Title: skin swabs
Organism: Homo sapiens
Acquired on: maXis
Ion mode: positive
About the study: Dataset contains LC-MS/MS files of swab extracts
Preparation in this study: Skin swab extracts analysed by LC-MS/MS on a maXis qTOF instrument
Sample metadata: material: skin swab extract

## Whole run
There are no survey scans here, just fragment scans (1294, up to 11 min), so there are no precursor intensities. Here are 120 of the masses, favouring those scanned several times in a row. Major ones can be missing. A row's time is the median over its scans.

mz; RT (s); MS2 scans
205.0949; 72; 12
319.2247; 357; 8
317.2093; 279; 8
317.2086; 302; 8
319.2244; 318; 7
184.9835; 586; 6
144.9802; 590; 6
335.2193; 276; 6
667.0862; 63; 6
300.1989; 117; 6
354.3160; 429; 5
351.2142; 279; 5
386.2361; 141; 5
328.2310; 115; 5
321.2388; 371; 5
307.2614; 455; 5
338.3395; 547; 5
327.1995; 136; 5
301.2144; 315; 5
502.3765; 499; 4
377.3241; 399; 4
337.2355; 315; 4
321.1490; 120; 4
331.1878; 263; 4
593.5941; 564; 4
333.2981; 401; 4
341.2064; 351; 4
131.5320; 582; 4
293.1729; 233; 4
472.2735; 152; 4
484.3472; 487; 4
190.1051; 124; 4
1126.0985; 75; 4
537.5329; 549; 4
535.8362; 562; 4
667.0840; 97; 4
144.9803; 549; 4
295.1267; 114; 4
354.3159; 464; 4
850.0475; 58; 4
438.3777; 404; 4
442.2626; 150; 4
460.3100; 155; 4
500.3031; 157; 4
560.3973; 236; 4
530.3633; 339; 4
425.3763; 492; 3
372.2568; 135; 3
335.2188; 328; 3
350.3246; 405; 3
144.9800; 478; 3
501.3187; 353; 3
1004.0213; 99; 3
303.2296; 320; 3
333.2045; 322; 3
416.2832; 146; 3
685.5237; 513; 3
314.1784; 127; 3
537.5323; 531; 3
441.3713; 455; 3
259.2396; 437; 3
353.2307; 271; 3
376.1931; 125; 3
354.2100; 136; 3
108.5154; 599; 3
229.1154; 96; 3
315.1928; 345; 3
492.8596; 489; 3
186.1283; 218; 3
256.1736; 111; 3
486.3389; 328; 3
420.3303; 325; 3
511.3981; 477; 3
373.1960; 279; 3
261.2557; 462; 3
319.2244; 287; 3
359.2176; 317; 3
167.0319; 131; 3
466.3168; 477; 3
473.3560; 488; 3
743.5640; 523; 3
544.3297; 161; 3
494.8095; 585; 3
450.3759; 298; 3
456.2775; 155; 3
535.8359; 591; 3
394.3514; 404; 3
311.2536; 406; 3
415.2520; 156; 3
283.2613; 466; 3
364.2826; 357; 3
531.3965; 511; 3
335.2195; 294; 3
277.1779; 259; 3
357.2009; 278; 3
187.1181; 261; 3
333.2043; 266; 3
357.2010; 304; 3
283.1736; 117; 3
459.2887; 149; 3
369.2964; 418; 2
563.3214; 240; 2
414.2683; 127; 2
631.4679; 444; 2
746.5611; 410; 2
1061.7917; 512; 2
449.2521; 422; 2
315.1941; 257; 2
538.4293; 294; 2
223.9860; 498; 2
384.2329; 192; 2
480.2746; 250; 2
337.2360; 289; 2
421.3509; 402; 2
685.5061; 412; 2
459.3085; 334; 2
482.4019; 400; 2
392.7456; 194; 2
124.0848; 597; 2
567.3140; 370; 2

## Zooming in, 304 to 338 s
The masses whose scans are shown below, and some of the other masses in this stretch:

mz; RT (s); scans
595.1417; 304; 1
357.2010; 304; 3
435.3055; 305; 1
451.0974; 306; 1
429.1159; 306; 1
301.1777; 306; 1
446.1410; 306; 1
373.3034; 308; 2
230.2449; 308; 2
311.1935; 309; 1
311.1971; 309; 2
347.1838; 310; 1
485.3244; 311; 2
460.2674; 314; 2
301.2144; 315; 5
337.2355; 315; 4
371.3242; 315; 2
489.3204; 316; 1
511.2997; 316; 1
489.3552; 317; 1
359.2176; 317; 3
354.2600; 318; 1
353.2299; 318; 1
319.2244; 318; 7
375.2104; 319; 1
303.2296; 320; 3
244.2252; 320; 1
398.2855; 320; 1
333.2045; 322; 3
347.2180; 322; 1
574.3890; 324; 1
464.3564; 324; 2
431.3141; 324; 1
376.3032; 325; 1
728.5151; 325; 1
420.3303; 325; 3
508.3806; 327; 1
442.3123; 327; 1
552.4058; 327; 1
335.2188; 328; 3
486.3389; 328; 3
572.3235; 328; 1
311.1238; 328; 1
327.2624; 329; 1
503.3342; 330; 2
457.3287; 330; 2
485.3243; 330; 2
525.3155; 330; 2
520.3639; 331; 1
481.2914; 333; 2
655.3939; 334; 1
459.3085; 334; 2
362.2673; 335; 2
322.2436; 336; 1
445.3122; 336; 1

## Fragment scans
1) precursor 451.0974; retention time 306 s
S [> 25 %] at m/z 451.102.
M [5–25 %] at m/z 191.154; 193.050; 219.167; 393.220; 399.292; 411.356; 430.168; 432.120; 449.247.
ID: Tentative composition C22H20NaO9+. Another ion of the same compound would help confirm this.

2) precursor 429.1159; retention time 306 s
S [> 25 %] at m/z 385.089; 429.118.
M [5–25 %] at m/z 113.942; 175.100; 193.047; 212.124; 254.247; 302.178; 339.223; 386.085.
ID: Tentative composition C20H22NaO9+.

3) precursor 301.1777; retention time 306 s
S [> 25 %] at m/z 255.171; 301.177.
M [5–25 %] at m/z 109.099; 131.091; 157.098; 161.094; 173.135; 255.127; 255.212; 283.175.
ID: Tentative composition C19H25O3+. This scan alone may not settle the call. Estimated probability 0.81.
Assigned peaks: 109.099 C8H13+; 161.094 C11H13O+; 255.171 C18H23O+ loss of CH2O2; 301.177 C19H25O3+ (precursor)

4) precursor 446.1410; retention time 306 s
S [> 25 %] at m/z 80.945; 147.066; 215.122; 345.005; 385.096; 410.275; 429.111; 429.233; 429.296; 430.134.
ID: Tentative composition C22H24NO9+. This scan alone may not settle the call. Some main peaks are unassigned, so the spectrum may be mixed.

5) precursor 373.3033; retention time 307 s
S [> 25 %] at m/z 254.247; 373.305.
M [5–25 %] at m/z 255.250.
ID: Tentatively CCCCCCCCCCCCCC(=O)NCCN(CCO)CC(=O)O or a related isomer (C20H40N2O4, [M+H]+). This scan alone may not settle the call. Estimated probability 0.56.
Assigned peaks: 254.247 C16H32NO+; 373.305 C20H41N2O4+ (precursor)

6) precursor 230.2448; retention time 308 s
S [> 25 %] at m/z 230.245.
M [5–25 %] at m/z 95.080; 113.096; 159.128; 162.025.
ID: Tentative composition C14H32NO+. This scan alone may not settle the call.

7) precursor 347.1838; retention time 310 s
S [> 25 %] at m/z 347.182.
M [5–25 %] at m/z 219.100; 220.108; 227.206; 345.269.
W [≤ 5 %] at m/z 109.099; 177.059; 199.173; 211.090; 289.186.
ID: Composition C20H27O5+; not identified further. This scan alone may not settle the call.

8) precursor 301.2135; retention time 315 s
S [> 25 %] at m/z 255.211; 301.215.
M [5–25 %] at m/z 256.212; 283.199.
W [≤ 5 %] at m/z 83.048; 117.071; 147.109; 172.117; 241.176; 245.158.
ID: Tentative composition C20H29O2+. Estimated probability 0.58.
Assigned peaks: 83.048 C5H7O+; 117.071 C9H9+; 255.211 C19H27+ loss of CH2O2; 301.215 C20H29O2+ (precursor)

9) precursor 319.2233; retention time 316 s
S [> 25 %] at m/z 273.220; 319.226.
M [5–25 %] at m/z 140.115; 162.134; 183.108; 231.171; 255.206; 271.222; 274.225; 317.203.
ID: Composition C20H31O3+; not identified further. This scan alone may not settle the call.

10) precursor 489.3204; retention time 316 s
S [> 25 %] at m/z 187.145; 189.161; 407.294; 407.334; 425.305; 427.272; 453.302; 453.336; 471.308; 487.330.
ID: Tentative composition C29H45O6+. Some main peaks are unassigned, so the spectrum may be mixed.

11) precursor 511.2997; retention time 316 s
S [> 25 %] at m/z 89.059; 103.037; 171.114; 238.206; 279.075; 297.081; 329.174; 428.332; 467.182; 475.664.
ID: Tentative composition C29H44NaO6+. Another ion of the same compound would help confirm this.

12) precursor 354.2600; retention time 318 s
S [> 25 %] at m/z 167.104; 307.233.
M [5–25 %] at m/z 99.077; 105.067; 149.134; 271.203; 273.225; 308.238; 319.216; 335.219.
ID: Tentative composition C20H36NO4+. This scan alone may not settle the call. Some main peaks are unassigned, so the spectrum may be mixed.

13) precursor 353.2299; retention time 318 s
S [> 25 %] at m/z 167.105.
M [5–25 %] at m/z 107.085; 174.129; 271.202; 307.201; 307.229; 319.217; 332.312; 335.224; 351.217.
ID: Tentative composition C20H33O5+. Estimated probability 0.58.
Assigned peaks: 107.085 C8H11+; 167.105 C10H15O2+; 307.229 C19H31O3+ loss of CH2O2; 335.224 C20H31O4+ loss of H2O

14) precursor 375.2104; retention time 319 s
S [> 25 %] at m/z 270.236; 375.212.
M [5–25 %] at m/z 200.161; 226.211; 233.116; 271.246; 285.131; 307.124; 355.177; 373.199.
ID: Tentative composition C20H32NaO5+. Another ion of the same compound would help confirm this. Some main peaks are unassigned, so the spectrum may be mixed.

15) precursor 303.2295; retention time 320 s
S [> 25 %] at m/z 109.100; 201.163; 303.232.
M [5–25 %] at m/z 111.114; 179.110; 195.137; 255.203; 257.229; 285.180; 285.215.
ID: Tentative composition C20H31O2+.

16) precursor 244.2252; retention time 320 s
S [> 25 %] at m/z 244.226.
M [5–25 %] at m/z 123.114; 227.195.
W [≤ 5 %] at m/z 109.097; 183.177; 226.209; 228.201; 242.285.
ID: Composition C14H30NO2+; not identified further. This scan alone may not settle the call.

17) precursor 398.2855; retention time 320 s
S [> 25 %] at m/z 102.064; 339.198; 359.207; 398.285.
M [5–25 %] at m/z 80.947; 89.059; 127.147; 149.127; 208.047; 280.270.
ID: Composition C20H41NNaO5+; not identified further. Another ion of the same compound would help confirm this. Some main peaks are unassigned, so the spectrum may be mixed.

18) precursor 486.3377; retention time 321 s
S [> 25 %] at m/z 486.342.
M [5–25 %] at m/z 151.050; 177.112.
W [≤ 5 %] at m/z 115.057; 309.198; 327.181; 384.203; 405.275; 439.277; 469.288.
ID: Composition C24H49NNaO7+; not identified further. Another ion of the same compound would help confirm this.

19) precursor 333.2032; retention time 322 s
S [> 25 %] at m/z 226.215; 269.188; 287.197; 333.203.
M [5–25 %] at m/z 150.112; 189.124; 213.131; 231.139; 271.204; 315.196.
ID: Composition C20H29O4+; not identified further. This scan alone may not settle the call.

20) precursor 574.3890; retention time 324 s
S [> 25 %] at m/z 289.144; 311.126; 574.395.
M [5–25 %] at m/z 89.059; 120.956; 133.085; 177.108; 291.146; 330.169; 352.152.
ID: By mass alone: 89.059 C4H9O2+. Often a marker: 89.059 (polyethylene glycol unit); isomers are possible. Formula candidates: C30H57NO7P+ 0.23. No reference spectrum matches.

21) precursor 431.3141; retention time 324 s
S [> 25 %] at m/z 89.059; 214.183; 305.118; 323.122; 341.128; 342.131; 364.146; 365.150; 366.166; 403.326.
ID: Tentative composition C27H43O4+. This scan alone may not settle the call. Some main peaks are unassigned, so the spectrum may be mixed.

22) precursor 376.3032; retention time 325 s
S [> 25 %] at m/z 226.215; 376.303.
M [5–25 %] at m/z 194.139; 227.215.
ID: Likely CCCCCCCCCCCC(=O)NCCOCCOCCOCCO or a close isomer (C20H41NO5, [M+H]+). This scan alone may not settle the call. Estimated probability 0.71.
Assigned peaks: 194.139 C8H20NO4+; 226.215 C14H28NO+; 376.303 C20H42NO5+ (precursor)

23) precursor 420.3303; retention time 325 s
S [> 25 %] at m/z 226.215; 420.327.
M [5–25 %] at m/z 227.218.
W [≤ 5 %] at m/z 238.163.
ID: Tentatively CCCCCCCCCCCC(=O)NCCOCCOCCOCCOCCO or a related isomer (C22H45NO6, [M+H]+). This scan alone may not settle the call. Estimated probability 0.67.
Assigned peaks: 226.215 C14H28NO+; 238.163 C10H24NO5+; 420.327 C22H46NO6+ (precursor)

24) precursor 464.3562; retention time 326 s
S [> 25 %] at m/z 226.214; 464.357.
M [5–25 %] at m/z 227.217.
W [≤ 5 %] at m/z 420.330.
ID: Likely CCCCCCCCCCCC(=O)NCCOCCOCCOCCOCCOCCO or a close isomer (C24H49NO7, [M+H]+). Estimated probability 0.76.
Assigned peaks: 226.214 C14H28NO+; 420.330 C22H46NO6+ loss of C2H4O; 464.357 C24H50NO7+ (precursor)

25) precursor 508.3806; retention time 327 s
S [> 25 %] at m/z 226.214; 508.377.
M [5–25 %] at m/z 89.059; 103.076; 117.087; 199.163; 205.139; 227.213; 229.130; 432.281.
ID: By mass alone: 89.059 C4H9O2+. Often a marker: 89.059 (polyethylene glycol unit); isomers are possible. No confident formula. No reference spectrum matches.

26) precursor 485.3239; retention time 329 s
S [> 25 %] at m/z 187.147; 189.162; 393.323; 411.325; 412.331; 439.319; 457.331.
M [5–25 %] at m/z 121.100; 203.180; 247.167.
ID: Tentative composition C30H45O5+. Estimated probability 0.83.
Assigned peaks: 121.100 C9H13+; 187.147 C14H19+; 189.162 C14H21+; 203.180 C15H23+; 247.167 C16H23O2+; 411.325 C28H43O2+ loss of C2H2O3; 439.319 C29H43O3+ loss of CH2O2; 457.331 C29H45O4+ loss of CO

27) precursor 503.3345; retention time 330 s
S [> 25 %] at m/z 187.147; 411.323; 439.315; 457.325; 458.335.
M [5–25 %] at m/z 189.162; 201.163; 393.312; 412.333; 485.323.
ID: Likely formula C30H46O6 ([M+H]+, ion C30H47O6+). Estimated probability 0.84.
Assigned peaks: 187.147 C14H19+; 189.162 C14H21+; 201.163 C15H21+; 393.312 C28H41O+; 411.323 C28H43O2+ loss of C2H4O4; 485.323 C30H45O5+ loss of H2O
Candidates for C30H46O6 [M+H]+, with the chance of each: CC1(C)CCC2(C(=O)O)CCC3(C)C(=CCC4C(C)(CC(=O)O)C(C(C)(C)C(=O)O)CCC43C)C2C1 (14%); Medicagenic acid, CC1(C)CCC2(C(=O)O)CCC3(C)C(=CCC4C5(C)CC(O)C(O)C(C)(C(=O)O)C5CCC43C)C2C1 (8%); C=C(C)C1CCC2(C(=O)O)CCC3(C)C(CCC4C(C)(CC(=O)O)C(C(C)(C)C(=O)O)CCC43C)C12 (4%); something else (74%)

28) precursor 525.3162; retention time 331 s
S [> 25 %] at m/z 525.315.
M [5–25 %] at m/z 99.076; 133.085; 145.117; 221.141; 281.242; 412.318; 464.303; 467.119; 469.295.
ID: Comes out with scan 27, and the two masses fit one molecule, C30H46O6, as [M+H]+ there and [M+Na]+ here. The ion is then C30H46NaO6+.

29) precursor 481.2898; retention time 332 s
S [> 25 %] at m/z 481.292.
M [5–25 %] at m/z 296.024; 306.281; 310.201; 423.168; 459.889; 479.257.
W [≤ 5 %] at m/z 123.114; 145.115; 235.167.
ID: Tentative composition C28H42NaO5+. Another ion of the same compound would help confirm this.

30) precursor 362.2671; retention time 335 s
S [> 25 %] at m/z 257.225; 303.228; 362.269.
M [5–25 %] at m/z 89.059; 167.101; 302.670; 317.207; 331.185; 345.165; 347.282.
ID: Tentative composition C22H36NO3+. This scan alone may not settle the call. Some main peaks are unassigned, so the spectrum may be mixed.

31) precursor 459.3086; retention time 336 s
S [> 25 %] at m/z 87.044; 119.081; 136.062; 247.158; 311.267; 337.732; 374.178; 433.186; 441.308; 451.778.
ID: By mass alone: 87.044 C4H7O2+. No confident formula. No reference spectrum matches.

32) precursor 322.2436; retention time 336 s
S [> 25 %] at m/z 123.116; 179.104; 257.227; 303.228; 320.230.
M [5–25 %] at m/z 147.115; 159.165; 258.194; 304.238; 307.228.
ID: Tentative composition C20H33O3+. What was isolated is the M+1 isotope of that ion.

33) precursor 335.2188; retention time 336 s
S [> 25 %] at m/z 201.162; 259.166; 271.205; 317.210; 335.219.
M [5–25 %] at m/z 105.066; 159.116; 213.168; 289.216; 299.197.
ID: Likely formula C20H30O4 ([M+H]+, ion C20H31O4+). Estimated probability 0.79.
Assigned peaks: 159.116 C12H15+; 201.162 C15H21+; 259.166 C17H23O2+ loss of C3H8O2; 271.205 C19H27O+ loss of CH2O2 + H2O; 289.216 C19H29O2+ loss of CH2O2; 299.197 C20H27O2+ loss of 2 H2O; 317.210 C20H29O3+ loss of H2O; 335.219 C20H31O4+ (precursor)

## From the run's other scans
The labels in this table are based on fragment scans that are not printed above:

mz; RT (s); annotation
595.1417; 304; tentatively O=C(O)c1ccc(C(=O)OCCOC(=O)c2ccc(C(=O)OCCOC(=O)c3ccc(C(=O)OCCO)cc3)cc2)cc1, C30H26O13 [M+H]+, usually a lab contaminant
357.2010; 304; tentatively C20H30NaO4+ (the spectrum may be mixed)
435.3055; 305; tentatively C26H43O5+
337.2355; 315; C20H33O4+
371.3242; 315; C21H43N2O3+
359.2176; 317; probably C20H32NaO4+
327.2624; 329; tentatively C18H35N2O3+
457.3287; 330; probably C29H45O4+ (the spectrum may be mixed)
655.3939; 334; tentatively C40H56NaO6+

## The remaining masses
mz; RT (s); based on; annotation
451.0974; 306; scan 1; tentatively C22H20NaO9+
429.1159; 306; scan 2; tentatively C20H22NaO9+
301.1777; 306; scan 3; tentatively C19H25O3+
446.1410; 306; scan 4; tentatively C22H24NO9+ (the spectrum may be mixed)
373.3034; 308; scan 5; tentatively CCCCCCCCCCCCCC(=O)NCCN(CCO)CC(=O)O or an isomer, C20H40N2O4 [M+H]+, usually a lab contaminant
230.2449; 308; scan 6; tentatively C14H32NO+
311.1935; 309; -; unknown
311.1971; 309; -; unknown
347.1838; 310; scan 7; probably C20H27O5+
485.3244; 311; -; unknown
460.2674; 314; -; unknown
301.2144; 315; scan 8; tentatively C20H29O2+
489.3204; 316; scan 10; tentatively C29H45O6+ (the spectrum may be mixed)
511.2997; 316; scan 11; tentatively C29H44NaO6+
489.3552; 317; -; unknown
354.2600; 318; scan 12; tentatively C20H36NO4+ (the spectrum may be mixed), in a PEG-type series, so probably a contaminant
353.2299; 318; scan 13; tentatively C20H33O5+
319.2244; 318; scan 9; probably C20H31O3+
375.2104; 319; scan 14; tentatively C20H32NaO5+ (the spectrum may be mixed)
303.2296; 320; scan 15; tentatively C20H31O2+
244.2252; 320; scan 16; probably C14H30NO2+
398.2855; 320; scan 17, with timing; probably [M+Na]+ of the molecule that gives 376.3032 (likely CCCCCCCCCCCC(=O)NCCOCCOCCOCCO or an isomer), usually a lab contaminant
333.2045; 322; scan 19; probably C20H29O4+
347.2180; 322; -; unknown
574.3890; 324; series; probably a PEG-type polymer or detergent, one of a series 44.026 Da apart in neutral mass
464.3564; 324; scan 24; likely CCCCCCCCCCCC(=O)NCCOCCOCCOCCOCCOCCO or an isomer, C24H49NO7 [M+H]+, usually a lab contaminant
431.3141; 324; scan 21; tentatively C27H43O4+ (the spectrum may be mixed)
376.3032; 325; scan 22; likely CCCCCCCCCCCC(=O)NCCOCCOCCOCCO or an isomer, C20H41NO5 [M+H]+, usually a lab contaminant
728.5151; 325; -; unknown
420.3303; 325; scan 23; tentatively CCCCCCCCCCCC(=O)NCCOCCOCCOCCOCCO or an isomer, C22H45NO6 [M+H]+, usually a lab contaminant
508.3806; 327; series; probably a PEG-type polymer or detergent, one of a series 44.026 Da apart in neutral mass
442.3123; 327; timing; probably [M+Na]+ of the molecule that gives 420.3303 (tentatively CCCCCCCCCCCC(=O)NCCOCCOCCOCCOCCO or an isomer), usually a lab contaminant
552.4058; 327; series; probably a PEG-type polymer or detergent, one of a series 44.026 Da apart in neutral mass
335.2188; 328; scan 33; probably C20H30O4 [M+H]+
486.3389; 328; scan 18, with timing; probably [M+Na]+ of the molecule that gives 464.3564 (likely CCCCCCCCCCCC(=O)NCCOCCOCCOCCOCCOCCO or an isomer), usually a lab contaminant
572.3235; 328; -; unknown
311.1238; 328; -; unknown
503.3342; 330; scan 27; probably C30H46O6 [M+H]+
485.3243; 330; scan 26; tentatively C30H45O5+
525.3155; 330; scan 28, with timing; probably [M+Na]+ of the molecule that gives 503.3342 (C30H46O6)
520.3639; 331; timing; probably [M+NH4]+ of the molecule that gives 503.3342 (C30H46O6)
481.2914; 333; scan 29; tentatively C28H42NaO5+
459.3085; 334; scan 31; unknown
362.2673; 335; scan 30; tentatively C22H36NO3+ (the spectrum may be mixed)
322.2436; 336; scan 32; perhaps an isotope peak of C20H33O3+
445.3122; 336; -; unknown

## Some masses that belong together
- At 324 s, 2 masses probably come from one molecule, likely CCCCCCCCCCCC(=O)NCCOCCOCCOCCOCCOCCO or an isomer (C24H49NO7), usually a lab contaminant: 464.3564 [M+H]+ and 486.3389 [M+Na]+.
- At 325 s, 2 masses probably come from one molecule, likely CCCCCCCCCCCC(=O)NCCOCCOCCOCCO or an isomer (C20H41NO5), usually a lab contaminant: 376.3032 [M+H]+ and 398.2855 [M+Na]+.
- At 325 s, 2 masses probably come from one molecule, tentatively CCCCCCCCCCCC(=O)NCCOCCOCCOCCOCCO or an isomer (C22H45NO6), usually a lab contaminant: 420.3303 [M+H]+ and 442.3123 [M+Na]+.
- At 330 s, 3 masses probably come from one molecule, C30H46O6: 503.3342 [M+H]+, 525.3155 [M+Na]+ and 520.3639 [M+NH4]+.